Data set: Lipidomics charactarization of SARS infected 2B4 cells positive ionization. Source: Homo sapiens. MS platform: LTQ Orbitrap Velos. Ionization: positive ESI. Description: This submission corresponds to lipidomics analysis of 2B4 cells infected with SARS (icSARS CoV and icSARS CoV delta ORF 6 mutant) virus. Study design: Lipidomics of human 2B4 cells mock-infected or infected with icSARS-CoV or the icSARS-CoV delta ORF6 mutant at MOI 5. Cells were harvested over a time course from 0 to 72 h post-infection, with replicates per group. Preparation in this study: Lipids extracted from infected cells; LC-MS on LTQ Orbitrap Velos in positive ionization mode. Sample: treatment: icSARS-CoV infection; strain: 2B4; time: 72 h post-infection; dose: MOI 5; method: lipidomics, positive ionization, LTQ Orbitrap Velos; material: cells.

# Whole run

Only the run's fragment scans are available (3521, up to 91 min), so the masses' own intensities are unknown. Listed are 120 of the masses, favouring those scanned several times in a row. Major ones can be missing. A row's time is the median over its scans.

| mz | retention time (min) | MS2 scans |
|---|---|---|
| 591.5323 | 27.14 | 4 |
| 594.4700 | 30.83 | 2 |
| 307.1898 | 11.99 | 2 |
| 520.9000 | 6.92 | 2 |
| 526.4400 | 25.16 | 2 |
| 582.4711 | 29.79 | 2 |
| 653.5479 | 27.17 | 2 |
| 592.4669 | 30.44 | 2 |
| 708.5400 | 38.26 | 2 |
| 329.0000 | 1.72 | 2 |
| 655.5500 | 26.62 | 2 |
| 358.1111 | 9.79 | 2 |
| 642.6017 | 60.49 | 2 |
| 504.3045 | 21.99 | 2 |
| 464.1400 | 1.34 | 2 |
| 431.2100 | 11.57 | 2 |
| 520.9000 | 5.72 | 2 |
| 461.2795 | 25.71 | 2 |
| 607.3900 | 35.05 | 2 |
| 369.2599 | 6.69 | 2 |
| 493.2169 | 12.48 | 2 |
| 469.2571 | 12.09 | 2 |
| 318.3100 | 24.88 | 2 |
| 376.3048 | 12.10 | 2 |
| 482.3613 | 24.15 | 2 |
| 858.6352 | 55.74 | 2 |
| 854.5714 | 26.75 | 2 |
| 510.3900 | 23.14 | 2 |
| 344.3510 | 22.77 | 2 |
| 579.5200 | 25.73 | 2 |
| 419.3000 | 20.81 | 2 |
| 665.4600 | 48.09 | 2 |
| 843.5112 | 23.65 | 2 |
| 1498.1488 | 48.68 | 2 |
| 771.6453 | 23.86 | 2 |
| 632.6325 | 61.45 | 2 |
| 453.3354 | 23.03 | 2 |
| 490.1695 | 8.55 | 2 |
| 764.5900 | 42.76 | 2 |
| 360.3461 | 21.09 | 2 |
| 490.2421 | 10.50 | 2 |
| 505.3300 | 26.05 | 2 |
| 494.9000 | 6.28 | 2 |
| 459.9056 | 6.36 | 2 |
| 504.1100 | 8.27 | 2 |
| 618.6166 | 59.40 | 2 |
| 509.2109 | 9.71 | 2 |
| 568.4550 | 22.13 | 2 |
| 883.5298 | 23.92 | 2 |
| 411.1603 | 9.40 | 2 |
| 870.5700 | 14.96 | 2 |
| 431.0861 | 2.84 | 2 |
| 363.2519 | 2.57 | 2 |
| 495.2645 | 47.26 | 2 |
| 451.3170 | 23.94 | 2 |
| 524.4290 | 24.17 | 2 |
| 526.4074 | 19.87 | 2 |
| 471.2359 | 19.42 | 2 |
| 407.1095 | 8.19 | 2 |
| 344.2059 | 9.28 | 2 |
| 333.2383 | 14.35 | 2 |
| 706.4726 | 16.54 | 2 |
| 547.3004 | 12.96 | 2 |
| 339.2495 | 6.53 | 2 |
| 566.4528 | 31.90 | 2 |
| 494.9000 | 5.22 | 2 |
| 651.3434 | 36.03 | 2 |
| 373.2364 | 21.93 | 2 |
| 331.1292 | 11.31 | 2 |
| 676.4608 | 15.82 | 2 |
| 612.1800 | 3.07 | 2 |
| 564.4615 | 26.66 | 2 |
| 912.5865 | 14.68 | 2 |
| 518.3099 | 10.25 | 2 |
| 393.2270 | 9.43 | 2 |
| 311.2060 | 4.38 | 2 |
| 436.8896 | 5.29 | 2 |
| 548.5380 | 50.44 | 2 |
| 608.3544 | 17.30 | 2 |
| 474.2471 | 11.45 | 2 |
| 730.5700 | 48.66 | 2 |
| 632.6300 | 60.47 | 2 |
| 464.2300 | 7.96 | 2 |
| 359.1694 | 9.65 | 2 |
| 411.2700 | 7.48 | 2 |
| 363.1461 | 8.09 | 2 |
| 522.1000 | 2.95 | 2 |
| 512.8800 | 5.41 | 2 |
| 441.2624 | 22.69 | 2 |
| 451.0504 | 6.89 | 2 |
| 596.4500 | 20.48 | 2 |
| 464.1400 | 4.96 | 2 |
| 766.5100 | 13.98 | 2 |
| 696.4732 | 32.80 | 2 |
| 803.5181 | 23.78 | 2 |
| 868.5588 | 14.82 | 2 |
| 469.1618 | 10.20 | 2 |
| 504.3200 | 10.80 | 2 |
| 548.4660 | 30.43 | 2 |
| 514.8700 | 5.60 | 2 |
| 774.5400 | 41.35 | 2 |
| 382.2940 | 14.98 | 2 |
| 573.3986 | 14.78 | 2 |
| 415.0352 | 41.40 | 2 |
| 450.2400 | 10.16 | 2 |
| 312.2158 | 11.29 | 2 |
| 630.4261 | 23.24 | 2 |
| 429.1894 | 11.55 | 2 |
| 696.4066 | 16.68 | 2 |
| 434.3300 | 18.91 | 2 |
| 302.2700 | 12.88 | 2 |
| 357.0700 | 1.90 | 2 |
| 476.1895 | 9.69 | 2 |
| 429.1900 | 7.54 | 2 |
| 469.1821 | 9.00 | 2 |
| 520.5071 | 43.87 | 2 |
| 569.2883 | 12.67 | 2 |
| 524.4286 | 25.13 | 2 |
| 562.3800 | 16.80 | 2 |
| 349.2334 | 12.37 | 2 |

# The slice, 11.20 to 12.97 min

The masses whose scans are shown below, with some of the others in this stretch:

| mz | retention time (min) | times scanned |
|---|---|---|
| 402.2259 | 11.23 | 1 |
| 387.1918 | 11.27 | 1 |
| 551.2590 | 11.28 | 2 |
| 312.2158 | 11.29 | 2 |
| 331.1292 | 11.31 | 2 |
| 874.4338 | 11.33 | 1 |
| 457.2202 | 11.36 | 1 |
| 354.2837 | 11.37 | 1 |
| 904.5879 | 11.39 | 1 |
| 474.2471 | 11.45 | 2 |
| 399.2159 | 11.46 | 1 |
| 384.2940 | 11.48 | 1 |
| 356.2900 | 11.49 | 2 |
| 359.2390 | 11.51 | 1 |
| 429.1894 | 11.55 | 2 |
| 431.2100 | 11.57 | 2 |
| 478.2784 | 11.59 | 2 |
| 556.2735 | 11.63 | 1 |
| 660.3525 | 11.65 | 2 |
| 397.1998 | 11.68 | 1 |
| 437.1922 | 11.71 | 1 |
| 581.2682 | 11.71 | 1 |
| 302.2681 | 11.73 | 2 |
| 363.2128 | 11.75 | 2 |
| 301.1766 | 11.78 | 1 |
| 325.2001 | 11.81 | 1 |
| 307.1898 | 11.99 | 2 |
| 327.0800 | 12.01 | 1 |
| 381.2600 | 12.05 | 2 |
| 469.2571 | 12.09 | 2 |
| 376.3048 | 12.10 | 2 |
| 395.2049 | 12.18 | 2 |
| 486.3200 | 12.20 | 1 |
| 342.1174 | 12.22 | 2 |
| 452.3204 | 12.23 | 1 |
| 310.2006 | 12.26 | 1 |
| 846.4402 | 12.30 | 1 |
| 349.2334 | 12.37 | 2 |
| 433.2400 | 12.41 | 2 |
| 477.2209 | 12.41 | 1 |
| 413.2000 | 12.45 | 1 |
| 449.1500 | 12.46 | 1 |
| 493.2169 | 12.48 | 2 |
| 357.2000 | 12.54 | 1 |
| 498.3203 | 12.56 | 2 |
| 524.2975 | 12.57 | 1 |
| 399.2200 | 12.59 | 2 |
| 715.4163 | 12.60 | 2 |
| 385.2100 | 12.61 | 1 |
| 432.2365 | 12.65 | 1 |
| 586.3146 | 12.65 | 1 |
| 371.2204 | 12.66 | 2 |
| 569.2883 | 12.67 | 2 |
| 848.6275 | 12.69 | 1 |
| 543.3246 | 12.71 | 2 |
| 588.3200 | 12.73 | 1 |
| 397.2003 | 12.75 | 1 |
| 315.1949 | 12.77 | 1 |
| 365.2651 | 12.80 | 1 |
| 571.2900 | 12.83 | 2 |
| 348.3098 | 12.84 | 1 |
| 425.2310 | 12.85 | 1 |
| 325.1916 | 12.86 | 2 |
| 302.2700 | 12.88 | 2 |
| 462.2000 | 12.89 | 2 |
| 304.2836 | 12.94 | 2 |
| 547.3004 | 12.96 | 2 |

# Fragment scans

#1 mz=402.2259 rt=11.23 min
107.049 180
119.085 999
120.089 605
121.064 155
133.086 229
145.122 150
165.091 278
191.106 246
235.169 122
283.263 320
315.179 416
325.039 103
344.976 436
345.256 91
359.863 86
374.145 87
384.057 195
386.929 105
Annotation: Ion C23H32NO5+, likely [M+NH4]+ of C23H28O5; structure open.
Peak formulas, by exact mass:
  235.169: C15H23O2+ (loss of C8H9NO3)
  191.106: C12H15O2+
  165.091: C10H13O2+
  145.122: C8H17O2+
  121.064: C8H9O+
  119.085: C9H11+
  107.049: C7H7O+

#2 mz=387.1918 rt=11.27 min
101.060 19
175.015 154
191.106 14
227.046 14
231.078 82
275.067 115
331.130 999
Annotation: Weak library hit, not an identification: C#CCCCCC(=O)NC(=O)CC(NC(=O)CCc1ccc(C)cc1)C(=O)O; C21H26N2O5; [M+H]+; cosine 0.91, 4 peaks. Tentative formulas, best first: C19H32O6P+, score 0.51. If right, neutral C19H31O6P, [M+H]+. Assuming C19H32O6P+: assigned product ions: 331.130 C15H24O6P+, 275.067 C11H16O6P+, 231.078 C10H16O4P+, 175.015 C6H8O4P+. Neutral losses: C4H8 to 331.130.

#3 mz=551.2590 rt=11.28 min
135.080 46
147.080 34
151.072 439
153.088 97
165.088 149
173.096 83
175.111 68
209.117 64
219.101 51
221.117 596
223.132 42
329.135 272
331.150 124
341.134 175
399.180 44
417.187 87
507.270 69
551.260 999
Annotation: Ion formula probably C30H40NaO8+. A better scan would help confirm this.
Peak formulas, by exact mass:
  551.260: precursor
  507.270: C29H40NaO6+ (loss of CO2)
  417.187: C21H30NaO7+ (loss of C9H10O)
  399.180: C23H27O6+ (loss of C7H13NaO2)
  341.134: C18H22NaO5+
  331.150: C17H24NaO5+
  329.135: C17H22NaO5+
  223.132: C13H19O3+
  221.117: C13H17O3+
  219.101: C13H15O3+
  209.117: C12H17O3+
  175.111: C12H15O+
  173.096: C12H13O+
  165.088: C8H14NaO2+
  153.088: C7H14NaO2+
  151.072: C7H12NaO2+
  147.080: C10H11O+
  135.080: C9H11O+

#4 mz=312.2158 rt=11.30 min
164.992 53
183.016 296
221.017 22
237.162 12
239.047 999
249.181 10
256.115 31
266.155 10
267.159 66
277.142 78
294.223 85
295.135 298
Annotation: The ion is C17H30NO4+. A better scan would help confirm this. Some main peaks are unassigned, so the spectrum may be mixed.

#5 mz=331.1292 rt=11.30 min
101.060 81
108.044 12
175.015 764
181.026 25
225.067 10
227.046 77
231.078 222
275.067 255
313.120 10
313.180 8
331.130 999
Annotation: Ion formula probably C15H24O6P+.
Possible structures for C15H23O6P [M+H]+ (probability):
  0.15 CCCCOP(=O)(OCC1(CO)COC1)Oc1ccccc1 (in silico)
  0.85 not listed
Peak formulas, by exact mass:
  331.130: precursor
  275.067: C11H16O6P+ (loss of C4H8)
  231.078: C10H16O4P+ (loss of C5H8O2)
  227.046: C10H12O4P+ (loss of C5H12O2)
  175.015: C6H8O4P+ (loss of C9H16O2)
  101.060: C5H9O2+

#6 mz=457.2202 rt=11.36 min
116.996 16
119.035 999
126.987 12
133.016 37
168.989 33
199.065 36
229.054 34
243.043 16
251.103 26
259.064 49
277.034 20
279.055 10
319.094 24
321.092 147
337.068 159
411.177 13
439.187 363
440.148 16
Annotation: Ion formula probably C26H33O7+. This ion alone may not settle the call.

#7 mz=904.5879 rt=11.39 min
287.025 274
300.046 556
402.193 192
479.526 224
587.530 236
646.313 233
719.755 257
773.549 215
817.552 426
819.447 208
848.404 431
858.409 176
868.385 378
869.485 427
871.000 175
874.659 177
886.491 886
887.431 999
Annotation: Ion formula probably C47H87NO13P+.

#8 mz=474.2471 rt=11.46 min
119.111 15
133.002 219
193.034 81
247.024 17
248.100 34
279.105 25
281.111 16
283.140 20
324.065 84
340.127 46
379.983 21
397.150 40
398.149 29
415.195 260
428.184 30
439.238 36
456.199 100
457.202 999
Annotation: Ion formula probably C26H36NO7+. A better scan would help confirm this. Some main peaks are unassigned, so the spectrum may be mixed.

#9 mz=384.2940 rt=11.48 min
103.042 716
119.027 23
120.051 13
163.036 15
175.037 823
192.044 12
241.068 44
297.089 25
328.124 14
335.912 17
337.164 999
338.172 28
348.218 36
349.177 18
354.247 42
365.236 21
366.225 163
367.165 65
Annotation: The ion is C18H42NO7+. A better scan would help confirm this. Some main peaks are unassigned, so the spectrum may be mixed.

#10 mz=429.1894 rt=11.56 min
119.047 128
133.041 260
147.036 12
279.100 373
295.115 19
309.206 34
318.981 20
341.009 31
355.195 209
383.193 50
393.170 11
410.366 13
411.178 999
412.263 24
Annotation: Ion formula probably C24H29O7+.
Peak formulas, by exact mass:
  411.178: C24H27O6+ (loss of H2O)
  279.100: C18H15O3+ (loss of C6H14O4)

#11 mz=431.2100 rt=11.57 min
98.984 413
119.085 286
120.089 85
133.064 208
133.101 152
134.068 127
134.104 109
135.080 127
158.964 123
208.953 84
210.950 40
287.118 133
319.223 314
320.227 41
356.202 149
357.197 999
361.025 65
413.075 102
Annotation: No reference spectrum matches. No formula scored well. By mass alone: 133.101 C10H13+, 119.085 C9H11+.

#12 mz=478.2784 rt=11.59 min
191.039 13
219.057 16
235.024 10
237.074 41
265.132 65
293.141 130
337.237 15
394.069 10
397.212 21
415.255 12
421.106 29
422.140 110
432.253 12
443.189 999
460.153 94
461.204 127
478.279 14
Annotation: The ion is C26H40NO7+. A better scan would help confirm this. Some main peaks are unassigned, so the spectrum may be mixed.

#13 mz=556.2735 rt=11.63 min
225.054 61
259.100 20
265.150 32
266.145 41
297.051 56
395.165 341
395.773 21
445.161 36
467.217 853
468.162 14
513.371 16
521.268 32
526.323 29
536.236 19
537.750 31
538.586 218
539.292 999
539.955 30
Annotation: Ion formula probably C27H42NO11+. A better scan would help confirm this. Some main peaks are unassigned, so the spectrum may be mixed.

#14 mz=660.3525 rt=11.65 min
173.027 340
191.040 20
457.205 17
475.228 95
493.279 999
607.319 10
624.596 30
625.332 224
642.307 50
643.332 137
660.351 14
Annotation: Likely CC(C)(c1ccc(OCC(O)CO)cc1)c1ccc(OCC(O)COc2ccc(C(C)(C)c3ccc(OCC4CO4)cc3)cc2)cc1 (C39H46O8, [M+NH4]+). Class: Benzene and substituted derivatives. A better scan would help confirm this.
Possible structures for C39H46O8 [M+NH4]+ (probability):
  0.72 CC(C)(c1ccc(OCC(O)CO)cc1)c1ccc(OCC(O)COc2ccc(C(C)(C)c3ccc(OCC4CO4)cc3)cc2)cc1
  0.28 not listed
Peak formulas, by exact mass:
  660.351: precursor
  493.279: C27H41O8+ (loss of C12H9N)

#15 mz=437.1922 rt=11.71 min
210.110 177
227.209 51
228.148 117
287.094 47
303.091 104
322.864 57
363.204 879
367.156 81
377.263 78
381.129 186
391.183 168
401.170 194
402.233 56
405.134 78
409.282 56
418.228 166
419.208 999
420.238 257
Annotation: Ion formula probably C24H30NaO6+. A better scan would help confirm this. Some main peaks are unassigned, so the spectrum may be mixed.

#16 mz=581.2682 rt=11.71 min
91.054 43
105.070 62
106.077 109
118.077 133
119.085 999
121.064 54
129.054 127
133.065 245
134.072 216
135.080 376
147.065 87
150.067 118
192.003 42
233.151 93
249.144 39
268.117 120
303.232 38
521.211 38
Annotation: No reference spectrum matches. Tentative formulas, best first: C28H41N2O11+, score 0.14. By mass alone: 119.085 C9H11+, 105.070 C8H9+.

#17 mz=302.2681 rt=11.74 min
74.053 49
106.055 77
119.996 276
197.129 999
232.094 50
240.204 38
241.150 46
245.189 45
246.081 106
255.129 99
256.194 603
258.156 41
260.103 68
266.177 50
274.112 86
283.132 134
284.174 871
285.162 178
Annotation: Ion formula probably C17H36NO3+. Some main peaks are unassigned, so the spectrum may be mixed.

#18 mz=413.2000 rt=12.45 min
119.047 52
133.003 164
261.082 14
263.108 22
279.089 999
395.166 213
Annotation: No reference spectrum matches. Tentative formulas, best first: C22H29N4O2S+, score 0.29.

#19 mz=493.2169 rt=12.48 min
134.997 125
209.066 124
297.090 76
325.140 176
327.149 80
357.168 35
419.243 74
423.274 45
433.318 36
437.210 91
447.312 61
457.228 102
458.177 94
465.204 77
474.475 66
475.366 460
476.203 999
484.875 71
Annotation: Ion formula probably C27H34NaO7+. This ion alone may not settle the call. Some main peaks are unassigned, so the spectrum may be mixed.

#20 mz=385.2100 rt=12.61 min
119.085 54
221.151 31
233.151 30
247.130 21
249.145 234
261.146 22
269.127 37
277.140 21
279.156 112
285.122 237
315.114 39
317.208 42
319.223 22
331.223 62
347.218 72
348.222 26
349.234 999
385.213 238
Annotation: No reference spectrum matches. No formula scored well. Neutral losses: HCl to 349.234. By mass alone: 119.085 C9H11+.

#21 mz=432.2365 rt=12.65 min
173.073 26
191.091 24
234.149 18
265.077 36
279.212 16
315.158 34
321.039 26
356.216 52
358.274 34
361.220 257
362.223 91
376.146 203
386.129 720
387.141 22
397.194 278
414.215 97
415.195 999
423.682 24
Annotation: Ion formula probably C24H34NO6+. A better scan would help confirm this.

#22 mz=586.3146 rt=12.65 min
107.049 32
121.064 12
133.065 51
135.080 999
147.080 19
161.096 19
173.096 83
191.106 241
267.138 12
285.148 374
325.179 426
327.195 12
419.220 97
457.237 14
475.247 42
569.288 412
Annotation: Tentatively CC(C)(c1ccc(O)cc1)c1ccc(OCC(O)COc2ccc(C(C)(C)c3ccc(OCC4CO4)cc3)cc2)cc1 or a related isomer (C36H40O6, [M+NH4]+). Class: Benzene and substituted derivatives.
Possible structures for C36H40O6 [M+NH4]+ (probability):
  0.22 CC(C)(c1ccc(O)cc1)c1ccc(OCC(O)COc2ccc(C(C)(C)c3ccc(OCC4CO4)cc3)cc2)cc1
  0.22 CC1(C)c2ccc(cc2)OCC(O)COc2ccc(cc2)C(C)(C)c2ccc(cc2)OCC(O)COc2ccc1cc2
  0.56 not listed
Peak formulas, by exact mass:
  569.288: C36H41O6+ (loss of NH3)
  475.247: C30H35O5+ (loss of C6H9NO)
  419.220: C27H31O4+ (loss of C9H13NO2)
  325.179: C21H25O3+
  285.148: C18H21O3+
  191.106: C12H15O2+
  173.096: C12H13O+
  135.080: C9H11O+
  133.065: C9H9O+

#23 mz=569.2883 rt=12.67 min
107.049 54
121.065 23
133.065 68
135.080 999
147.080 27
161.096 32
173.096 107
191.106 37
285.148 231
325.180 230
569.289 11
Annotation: Appears at about the same time as scan 22, and together they fit one molecule, C36H40O6, as [M+NH4]+ there and [M+H]+ here. Tentatively CC(C)(c1ccc(O)cc1)c1ccc(OCC(O)COc2ccc(C(C)(C)c3ccc(OCC4CO4)cc3)cc2)cc1 or a related isomer (C36H40O6, [M+H]+). Class: Benzene and substituted derivatives.
Peak formulas, by exact mass:
  569.289: precursor
  325.180: C21H25O3+
  285.148: C18H21O3+
  173.096: C12H13O+
  135.080: C9H11O+
  133.065: C9H9O+
  107.049: C7H7O+

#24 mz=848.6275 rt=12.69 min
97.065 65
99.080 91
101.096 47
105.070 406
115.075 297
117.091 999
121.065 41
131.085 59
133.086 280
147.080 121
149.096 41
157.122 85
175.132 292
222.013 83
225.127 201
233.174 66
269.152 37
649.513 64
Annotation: Likely CC(O)COC(C)COC(C)COC(C)COC(C)COC(C)COC(C)COC(C)COC(C)COC(C)COC(C)COC(C)COC(C)COC(C)CO (C42H86O15, [M+NH4]+).
Possible structures for C42H86O15 [M+NH4]+ (probability):
  0.72 CC(O)COC(C)COC(C)COC(C)COC(C)COC(C)COC(C)COC(C)COC(C)COC(C)COC(C)COC(C)COC(C)COC(C)CO
  0.05 OCCCOCCCOCCCOCCCOCCCOCCCOCCCOCCCOCCCOCCCOCCCOCCCOCCCOCCCO
  0.23 not listed
Peak formulas, by exact mass:
  233.174: C12H25O4+
  225.127: C16H17O+
  175.132: C9H19O3+
  157.122: C9H17O2+
  149.096: C10H13O+
  147.080: C10H11O+
  133.086: C6H13O3+
  131.085: C10H11+
  121.065: C8H9O+
  117.091: C6H13O2+
  115.075: C6H11O2+
  105.070: C8H9+
  101.096: C6H13O+
  99.080: C6H11O+
  97.065: C6H9O+

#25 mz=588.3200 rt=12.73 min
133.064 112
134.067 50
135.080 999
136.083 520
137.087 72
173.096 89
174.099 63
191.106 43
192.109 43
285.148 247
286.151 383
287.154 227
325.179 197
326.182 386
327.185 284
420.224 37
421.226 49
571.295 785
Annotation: Ion formula probably C36H44NO6+. The selected precursor is its M+2 isotope peak.

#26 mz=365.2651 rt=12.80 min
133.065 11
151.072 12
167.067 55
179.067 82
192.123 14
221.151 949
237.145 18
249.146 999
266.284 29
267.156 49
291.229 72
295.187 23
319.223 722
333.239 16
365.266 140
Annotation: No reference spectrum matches. Tentative formulas, best first: C20H36F3O2+, score 0.29; C20H38NaO4+, score 0.17. Neutral losses: C2H6O to 319.223.

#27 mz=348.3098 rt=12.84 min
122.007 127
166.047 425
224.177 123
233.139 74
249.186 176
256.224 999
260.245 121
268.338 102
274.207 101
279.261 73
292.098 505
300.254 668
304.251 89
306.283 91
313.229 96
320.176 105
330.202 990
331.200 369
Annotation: The ion is C19H42NO4+. A better scan would help confirm this.

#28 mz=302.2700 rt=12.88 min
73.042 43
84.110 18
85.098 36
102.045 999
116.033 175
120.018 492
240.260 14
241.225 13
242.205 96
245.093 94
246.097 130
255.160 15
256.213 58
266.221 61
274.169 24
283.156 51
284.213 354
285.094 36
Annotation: Ion formula probably C17H36NO3+. A better scan would help confirm this.

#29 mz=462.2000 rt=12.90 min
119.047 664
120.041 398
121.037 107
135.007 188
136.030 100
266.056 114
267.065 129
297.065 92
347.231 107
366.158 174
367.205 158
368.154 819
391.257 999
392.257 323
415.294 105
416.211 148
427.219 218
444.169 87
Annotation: Ion formula probably C26H28N3O5+. A better scan would help confirm this.

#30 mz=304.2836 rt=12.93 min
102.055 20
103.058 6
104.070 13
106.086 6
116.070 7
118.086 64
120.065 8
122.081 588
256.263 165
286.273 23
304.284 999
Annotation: Tentatively N,N-bis(2-hydroxyethyl)tridecan-1-amine oxide, CCCCCCCCCCCCC[N+]([O-])(CCO)CCO or a related isomer (C17H37NO3, [M+H]+).
Peak formulas, by exact mass:
  304.284: precursor
  256.263: C16H34NO+ (loss of CH4O2)
  122.081: C4H12NO3+ (loss of C13H26)
  118.086: C5H12NO2+ (loss of C12H26O)

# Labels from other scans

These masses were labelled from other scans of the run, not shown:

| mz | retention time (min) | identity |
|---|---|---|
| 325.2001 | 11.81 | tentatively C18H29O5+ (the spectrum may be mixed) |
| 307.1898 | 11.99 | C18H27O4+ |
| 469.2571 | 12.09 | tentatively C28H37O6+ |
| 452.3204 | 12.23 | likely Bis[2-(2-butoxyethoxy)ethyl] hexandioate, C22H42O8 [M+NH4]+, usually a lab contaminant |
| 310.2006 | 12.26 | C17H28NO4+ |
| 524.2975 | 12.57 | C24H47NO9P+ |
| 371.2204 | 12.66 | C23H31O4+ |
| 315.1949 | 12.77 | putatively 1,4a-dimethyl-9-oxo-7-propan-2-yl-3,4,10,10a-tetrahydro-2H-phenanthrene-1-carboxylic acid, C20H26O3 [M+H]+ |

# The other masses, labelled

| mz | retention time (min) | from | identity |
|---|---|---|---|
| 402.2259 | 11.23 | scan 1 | probably C23H28O5 [M+NH4]+ |
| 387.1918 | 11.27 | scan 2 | unassigned |
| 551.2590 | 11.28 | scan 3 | tentatively C30H40NaO8+ |
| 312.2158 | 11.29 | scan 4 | probably C17H30NO4+ (the spectrum may be mixed) |
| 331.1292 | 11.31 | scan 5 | tentatively C15H24O6P+ |
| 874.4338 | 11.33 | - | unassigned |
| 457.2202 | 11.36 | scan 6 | tentatively C26H33O7+ |
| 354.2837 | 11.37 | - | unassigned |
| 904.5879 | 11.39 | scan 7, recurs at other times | tentatively C47H87NO13P+ (perhaps background, or a peak's tail) |
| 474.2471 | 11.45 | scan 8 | tentatively C26H36NO7+ (the spectrum may be mixed) |
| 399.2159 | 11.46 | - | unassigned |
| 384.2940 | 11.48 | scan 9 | probably C18H42NO7+ (the spectrum may be mixed) |
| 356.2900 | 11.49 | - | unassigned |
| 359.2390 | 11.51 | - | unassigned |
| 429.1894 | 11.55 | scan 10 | tentatively C24H29O7+ |
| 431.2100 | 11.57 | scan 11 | unassigned |
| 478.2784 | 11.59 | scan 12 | probably C26H40NO7+ (the spectrum may be mixed) |
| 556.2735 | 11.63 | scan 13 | tentatively C27H42NO11+ (the spectrum may be mixed) |
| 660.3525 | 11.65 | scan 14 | likely CC(C)(c1ccc(OCC(O)CO)cc1)c1ccc(OCC(O)COc2ccc(C(C)(C)c3ccc(OCC4CO4)cc3)cc2)cc1, C39H46O8 [M+NH4]+, usually a lab contaminant |
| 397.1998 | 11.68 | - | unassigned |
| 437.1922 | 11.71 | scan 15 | tentatively C24H30NaO6+ (the spectrum may be mixed) |
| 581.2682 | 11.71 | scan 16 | unassigned |
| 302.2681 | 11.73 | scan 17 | tentatively C17H36NO3+ (the spectrum may be mixed) |
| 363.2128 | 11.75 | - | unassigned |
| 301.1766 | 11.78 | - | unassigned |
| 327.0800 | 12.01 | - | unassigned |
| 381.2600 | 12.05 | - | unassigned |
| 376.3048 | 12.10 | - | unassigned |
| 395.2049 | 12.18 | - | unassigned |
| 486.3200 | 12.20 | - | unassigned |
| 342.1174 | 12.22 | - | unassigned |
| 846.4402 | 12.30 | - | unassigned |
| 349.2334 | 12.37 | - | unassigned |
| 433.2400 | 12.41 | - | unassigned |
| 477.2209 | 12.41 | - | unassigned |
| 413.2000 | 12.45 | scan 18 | unassigned |
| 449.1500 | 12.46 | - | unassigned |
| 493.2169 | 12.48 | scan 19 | tentatively C27H34NaO7+ (the spectrum may be mixed) |
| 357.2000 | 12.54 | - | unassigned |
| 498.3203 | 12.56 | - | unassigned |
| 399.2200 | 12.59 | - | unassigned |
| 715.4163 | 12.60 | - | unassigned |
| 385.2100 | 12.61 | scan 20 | unassigned |
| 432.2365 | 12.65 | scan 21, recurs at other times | tentatively C24H34NO6+ (perhaps background, or a peak's tail) |
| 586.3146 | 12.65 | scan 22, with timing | probably [M+NH4]+ of the molecule that gives 569.2883 (C36H40O6), usually a lab contaminant |
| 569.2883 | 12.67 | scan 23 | tentatively CC(C)(c1ccc(O)cc1)c1ccc(OCC(O)COc2ccc(C(C)(C)c3ccc(OCC4CO4)cc3)cc2)cc1 or an isomer, C36H40O6 [M+H]+, usually a lab contaminant |
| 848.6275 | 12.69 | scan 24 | likely CC(O)COC(C)COC(C)COC(C)COC(C)COC(C)COC(C)COC(C)COC(C)COC(C)COC(C)COC(C)COC(C)COC(C)CO, C42H86O15 [M+NH4]+, usually a lab contaminant |
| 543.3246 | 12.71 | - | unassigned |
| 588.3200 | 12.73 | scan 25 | perhaps an isotope peak of C36H44NO6+ |
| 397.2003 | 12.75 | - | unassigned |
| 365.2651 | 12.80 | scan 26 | unassigned |
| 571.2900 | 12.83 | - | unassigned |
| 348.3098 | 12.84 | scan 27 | probably C19H42NO4+ |
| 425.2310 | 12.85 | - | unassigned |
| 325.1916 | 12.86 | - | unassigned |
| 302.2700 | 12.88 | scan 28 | tentatively C17H36NO3+ |
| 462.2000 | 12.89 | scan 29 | tentatively C26H28N3O5+ |
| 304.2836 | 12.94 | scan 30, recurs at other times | tentatively N,N-bis(2-hydroxyethyl)tridecan-1-amine oxide or an isomer, C17H37NO3 [M+H]+, usually a lab contaminant (perhaps background, or a peak's tail) |
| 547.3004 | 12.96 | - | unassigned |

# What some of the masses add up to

- At 12.67 min, 2 masses probably come from one molecule, tentatively CC(C)(c1ccc(O)cc1)c1ccc(OCC(O)COc2ccc(C(C)(C)c3ccc(OCC4CO4)cc3)cc2)cc1 or an isomer (C36H40O6), usually a lab contaminant: 569.2883 [M+H]+ and 586.3146 [M+NH4]+.